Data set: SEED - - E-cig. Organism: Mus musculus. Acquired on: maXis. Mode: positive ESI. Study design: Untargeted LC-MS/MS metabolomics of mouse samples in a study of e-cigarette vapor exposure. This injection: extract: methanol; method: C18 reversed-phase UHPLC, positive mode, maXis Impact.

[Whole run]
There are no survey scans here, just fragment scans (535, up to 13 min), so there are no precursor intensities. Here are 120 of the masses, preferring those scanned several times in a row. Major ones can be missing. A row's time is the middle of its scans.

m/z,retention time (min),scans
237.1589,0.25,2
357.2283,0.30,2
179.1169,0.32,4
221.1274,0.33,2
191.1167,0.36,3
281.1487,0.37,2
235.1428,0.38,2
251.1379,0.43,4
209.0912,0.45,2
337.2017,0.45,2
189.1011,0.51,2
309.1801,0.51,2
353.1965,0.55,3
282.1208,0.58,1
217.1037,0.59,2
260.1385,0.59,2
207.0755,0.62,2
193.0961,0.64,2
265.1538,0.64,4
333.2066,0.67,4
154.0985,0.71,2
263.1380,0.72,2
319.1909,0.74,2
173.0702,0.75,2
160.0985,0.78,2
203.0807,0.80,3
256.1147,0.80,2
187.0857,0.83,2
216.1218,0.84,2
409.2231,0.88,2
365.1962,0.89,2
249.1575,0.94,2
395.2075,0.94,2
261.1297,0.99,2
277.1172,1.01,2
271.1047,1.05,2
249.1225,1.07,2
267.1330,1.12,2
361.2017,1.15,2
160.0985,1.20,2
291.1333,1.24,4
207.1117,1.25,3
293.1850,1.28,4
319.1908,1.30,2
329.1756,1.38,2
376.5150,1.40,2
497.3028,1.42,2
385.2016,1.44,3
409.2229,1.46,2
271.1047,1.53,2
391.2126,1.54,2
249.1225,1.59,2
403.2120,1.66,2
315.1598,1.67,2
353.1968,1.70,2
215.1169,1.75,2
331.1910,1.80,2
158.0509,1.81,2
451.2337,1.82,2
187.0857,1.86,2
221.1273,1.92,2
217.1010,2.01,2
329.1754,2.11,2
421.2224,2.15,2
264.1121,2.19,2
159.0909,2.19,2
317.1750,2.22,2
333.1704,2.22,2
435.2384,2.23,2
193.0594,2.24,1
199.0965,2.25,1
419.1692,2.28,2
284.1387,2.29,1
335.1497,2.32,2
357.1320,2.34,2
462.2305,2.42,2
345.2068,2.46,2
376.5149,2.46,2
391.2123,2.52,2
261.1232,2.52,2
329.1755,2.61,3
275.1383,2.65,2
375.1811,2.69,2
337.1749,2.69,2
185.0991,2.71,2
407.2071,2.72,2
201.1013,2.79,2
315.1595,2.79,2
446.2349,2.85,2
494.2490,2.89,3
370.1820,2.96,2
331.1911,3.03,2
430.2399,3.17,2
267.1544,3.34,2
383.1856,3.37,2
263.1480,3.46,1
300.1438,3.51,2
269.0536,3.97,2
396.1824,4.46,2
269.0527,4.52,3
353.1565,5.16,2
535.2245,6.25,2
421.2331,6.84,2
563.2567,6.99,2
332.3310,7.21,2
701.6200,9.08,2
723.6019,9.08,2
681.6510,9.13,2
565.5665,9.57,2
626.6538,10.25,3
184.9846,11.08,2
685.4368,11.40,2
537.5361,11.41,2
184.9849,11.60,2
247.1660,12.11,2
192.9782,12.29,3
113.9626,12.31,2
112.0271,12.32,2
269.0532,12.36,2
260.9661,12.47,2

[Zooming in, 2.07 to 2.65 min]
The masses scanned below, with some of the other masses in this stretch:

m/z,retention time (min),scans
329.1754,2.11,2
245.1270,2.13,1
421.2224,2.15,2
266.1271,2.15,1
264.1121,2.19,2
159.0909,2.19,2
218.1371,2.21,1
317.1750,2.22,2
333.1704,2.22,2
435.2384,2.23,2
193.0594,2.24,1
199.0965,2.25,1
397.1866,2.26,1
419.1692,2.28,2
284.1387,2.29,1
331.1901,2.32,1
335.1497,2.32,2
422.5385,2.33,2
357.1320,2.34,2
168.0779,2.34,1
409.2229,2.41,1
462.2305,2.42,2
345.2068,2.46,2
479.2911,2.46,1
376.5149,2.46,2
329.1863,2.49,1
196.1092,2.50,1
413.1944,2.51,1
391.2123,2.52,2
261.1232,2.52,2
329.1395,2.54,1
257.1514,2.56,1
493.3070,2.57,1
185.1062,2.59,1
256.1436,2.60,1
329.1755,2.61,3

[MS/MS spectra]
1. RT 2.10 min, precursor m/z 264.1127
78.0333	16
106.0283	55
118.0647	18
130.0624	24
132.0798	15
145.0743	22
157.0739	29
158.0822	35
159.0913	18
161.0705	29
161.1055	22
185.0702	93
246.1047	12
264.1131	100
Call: Small ions: 145.0743 C9H9N2+, 118.0647 C8H8N+, 78.0333 C5H4N+. No formula scored well. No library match.

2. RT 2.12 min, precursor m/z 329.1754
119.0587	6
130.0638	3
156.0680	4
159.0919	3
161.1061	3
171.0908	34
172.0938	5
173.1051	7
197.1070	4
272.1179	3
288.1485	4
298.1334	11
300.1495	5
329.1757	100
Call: Reads as calcium adduct ion (CaC17H27N3O+).

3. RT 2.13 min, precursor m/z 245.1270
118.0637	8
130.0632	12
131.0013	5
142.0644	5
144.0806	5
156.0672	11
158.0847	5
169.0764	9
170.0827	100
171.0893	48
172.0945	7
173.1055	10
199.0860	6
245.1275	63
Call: The ion is C14H17N2O2+.
Fragment ions: 245.1275 C14H17N2O2+ precursor | 170.0827 C11H10N2+• | 156.0672 C10H8N2+• | 142.0644 C10H8N+ | 118.0637 C8H8N+

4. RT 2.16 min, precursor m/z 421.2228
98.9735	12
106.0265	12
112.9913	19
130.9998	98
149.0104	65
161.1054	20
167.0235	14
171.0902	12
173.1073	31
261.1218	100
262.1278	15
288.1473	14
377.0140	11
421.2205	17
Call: No formula scored well. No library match.

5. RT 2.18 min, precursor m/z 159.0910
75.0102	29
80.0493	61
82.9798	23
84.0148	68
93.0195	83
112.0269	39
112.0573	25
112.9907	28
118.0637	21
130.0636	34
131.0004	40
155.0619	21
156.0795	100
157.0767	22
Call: Tentative composition C10H11N2+. This spectrum alone may not be enough to confirm it. Much of the strong signal is not assigned to this ion.

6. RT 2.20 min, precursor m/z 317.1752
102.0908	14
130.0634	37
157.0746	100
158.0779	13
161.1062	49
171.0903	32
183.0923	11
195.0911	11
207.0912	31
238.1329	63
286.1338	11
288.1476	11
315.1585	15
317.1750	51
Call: Reads as calcium adduct ion (CaC16H27N3O+).

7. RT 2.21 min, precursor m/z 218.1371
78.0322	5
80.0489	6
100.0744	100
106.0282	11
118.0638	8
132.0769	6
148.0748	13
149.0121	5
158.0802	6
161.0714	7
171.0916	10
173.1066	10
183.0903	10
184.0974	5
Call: The ion is C10H20NO4+.
Fragment ions: 158.0802 C7H12NO3+ (loss of C3H8O) | 148.0748 C9H10NO+ | 118.0638 C8H8N+ | 106.0282 C6H4NO+ | 100.0744 C5H10NO+ | 80.0489 C5H6N+ | 78.0322 C5H4N+

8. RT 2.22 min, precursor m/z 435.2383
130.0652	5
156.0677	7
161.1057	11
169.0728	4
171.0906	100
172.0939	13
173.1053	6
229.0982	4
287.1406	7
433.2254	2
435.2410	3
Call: No formula scored well. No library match.

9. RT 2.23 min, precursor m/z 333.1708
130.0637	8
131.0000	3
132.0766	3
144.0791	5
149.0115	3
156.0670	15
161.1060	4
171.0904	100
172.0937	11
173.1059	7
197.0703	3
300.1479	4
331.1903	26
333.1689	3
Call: Candidate ion formulas, none certain: C19H26ClN2O+, score 0.24. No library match.

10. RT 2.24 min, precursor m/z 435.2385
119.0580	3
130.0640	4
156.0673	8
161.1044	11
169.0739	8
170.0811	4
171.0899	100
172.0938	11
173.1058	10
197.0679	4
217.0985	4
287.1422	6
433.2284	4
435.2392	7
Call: No formula scored well. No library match.

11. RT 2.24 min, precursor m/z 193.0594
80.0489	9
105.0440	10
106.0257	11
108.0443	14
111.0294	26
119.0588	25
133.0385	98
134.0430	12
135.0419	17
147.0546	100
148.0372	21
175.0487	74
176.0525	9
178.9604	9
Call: C9H9N2O3+; most likely C9H8N2O3 as [M+H]+. No structure assigned.
Fragment ions: 175.0487 C9H7N2O2+ (loss of H2O) | 148.0372 C8H6NO2+ (loss of CH3NO) | 147.0546 C8H7N2O+ (loss of CH2O2) | 133.0385 C7H5N2O+ (loss of C2H4O2) | 119.0588 C7H7N2+ (loss of C2H2O3) | 108.0443 C6H6NO+ (loss of C3H3NO2) | 105.0440 C6H5N2+ (loss of C3H4O3) | 80.0489 C5H6N+

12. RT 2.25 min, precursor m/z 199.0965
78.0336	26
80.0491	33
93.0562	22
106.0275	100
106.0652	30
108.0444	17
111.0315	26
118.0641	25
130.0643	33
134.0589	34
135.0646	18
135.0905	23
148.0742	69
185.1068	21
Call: Small ions: 118.0641 C8H8N+, 80.0491 C5H6N+, 78.0336 C5H4N+. No formula scored well. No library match.

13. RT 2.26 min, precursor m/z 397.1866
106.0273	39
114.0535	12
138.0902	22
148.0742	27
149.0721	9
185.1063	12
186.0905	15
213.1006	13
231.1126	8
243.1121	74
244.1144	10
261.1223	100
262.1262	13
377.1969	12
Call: Small ions: 138.0902 C8H12NO+, 114.0535 C5H8NO2+. No formula scored well. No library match.

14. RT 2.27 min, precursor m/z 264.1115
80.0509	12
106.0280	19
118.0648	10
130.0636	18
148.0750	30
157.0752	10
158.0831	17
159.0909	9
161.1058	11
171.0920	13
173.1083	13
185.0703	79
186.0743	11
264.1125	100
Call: C16H14N3O+; most likely C16H13N3O as [M+H]+. No structure assigned.
Fragment ions: 264.1125 C16H14N3O+ precursor | 185.0703 C11H9N2O+ (loss of C5H5N) | 158.0831 C10H10N2+• | 157.0752 C10H9N2+ | 148.0750 C9H10NO+ | 118.0648 C8H8N+ | 106.0280 C6H4NO+

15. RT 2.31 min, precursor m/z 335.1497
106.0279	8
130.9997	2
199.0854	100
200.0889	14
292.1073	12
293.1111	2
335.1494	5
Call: Candidate ion formulas, none certain: C18H24ClN2O2+, score 0.33. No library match.

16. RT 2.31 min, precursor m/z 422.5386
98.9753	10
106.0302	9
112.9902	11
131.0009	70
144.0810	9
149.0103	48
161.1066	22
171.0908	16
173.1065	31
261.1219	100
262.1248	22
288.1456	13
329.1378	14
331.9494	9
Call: No formula scored well. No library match.

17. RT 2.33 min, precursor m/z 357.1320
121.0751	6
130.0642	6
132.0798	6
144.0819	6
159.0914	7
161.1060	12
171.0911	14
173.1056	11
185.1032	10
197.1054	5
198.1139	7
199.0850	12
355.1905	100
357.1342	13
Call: Small ions: 121.0751 C7H9N2+. No formula scored well. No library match.

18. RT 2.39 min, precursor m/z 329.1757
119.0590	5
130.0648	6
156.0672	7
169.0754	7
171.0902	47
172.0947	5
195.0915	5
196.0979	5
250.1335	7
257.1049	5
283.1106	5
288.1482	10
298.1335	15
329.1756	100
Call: Reads as calcium adduct ion (CaC17H27N3O+).

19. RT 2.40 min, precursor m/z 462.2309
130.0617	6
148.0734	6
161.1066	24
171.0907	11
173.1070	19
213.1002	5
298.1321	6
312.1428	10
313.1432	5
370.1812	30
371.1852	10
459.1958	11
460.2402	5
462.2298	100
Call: No formula scored well. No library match.

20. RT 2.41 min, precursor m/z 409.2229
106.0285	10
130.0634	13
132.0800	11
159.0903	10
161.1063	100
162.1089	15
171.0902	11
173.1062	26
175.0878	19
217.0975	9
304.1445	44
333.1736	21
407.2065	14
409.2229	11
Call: No formula scored well. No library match.

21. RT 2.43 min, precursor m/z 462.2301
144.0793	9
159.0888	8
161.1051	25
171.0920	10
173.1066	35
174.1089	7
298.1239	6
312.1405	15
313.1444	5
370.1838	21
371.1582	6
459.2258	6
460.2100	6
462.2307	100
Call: No formula scored well. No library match.

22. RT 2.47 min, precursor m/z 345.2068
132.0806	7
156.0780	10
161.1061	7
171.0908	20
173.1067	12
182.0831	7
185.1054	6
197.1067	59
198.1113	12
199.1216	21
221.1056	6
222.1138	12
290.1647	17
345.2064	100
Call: Reads as calcium adduct ion (CaC18H31N3O+).

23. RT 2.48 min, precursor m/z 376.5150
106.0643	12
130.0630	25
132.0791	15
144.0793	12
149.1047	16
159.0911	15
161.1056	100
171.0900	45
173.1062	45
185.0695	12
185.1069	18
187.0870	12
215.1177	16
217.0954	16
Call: Small ions: 106.0643 C7H8N+. No formula scored well. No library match.

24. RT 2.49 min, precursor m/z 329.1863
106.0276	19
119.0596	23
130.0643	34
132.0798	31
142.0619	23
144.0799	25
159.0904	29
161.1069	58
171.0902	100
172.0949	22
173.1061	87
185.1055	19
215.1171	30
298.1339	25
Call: Small ions: 119.0596 C7H7N2+. No formula scored well. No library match.

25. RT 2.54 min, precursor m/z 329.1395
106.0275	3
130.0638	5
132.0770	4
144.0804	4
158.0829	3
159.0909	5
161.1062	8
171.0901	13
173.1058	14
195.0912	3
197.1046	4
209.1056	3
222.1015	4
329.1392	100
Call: Candidate ion formulas, none certain: C18H22N2O2P+, score 0.15. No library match.

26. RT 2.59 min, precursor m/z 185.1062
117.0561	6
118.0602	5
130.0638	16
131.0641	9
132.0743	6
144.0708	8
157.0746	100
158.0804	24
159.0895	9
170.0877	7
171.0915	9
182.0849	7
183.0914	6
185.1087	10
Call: Tentative composition C12H13N2+. This spectrum alone may not be enough to confirm it.
Possible structures (probability): 2-phenyl-1,5,6,7-tetrahydropyrrolo[1,2-a]imidazol-4-ium, c1ccc(-c2c[n+]3c([nH]2)CCC3)cc1 as [M+H]+: 9% | 5-phenyl-2-prop-2-enyl-1H-imidazole, C=CCc1ncc(-c2ccccc2)[nH]1 as [M+H]+: 3% | other: 88%
Fragment ions: 157.0746 C10H9N2+ (loss of C2H4)

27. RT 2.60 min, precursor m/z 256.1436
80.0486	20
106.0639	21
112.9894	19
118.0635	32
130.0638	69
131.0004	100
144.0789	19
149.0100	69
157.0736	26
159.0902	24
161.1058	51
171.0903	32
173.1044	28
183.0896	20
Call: Small ions: 118.0635 C8H8N+, 106.0639 C7H8N+, 80.0486 C5H6N+. No formula scored well. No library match.

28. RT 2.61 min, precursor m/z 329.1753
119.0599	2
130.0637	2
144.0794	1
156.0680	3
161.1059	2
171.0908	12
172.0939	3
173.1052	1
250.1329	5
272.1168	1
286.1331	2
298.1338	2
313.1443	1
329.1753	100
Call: Reads as calcium adduct ion (CaC17H27N3O+).

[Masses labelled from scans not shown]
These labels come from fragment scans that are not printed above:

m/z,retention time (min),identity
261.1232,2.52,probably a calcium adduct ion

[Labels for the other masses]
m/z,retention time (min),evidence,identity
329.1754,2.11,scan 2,probably a calcium adduct ion
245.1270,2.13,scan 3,C14H17N2O2+
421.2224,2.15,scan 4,unknown
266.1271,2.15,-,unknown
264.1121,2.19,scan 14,probably C16H13N3O [M+H]+
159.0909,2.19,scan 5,tentatively C10H11N2+ (the spectrum may be mixed)
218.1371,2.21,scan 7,C10H20NO4+
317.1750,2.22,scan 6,probably a calcium adduct ion
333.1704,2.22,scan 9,unknown
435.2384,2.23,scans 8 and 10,unknown
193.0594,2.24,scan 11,probably C9H8N2O3 [M+H]+
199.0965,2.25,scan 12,unknown
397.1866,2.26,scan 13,unknown
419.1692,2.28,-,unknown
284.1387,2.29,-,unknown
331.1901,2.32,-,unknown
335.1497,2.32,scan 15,unknown
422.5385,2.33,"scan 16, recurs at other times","unknown (perhaps background, or a peak's tail)"
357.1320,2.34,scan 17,unknown
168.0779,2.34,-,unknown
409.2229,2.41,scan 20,unknown
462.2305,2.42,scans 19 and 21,unknown
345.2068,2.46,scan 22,probably a calcium adduct ion
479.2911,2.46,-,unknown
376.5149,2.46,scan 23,unknown
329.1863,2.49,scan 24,unknown
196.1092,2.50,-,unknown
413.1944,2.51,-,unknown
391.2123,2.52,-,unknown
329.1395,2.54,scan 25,unknown
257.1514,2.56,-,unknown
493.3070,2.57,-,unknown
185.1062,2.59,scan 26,tentatively C12H13N2+
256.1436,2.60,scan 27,unknown
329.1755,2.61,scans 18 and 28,probably a calcium adduct ion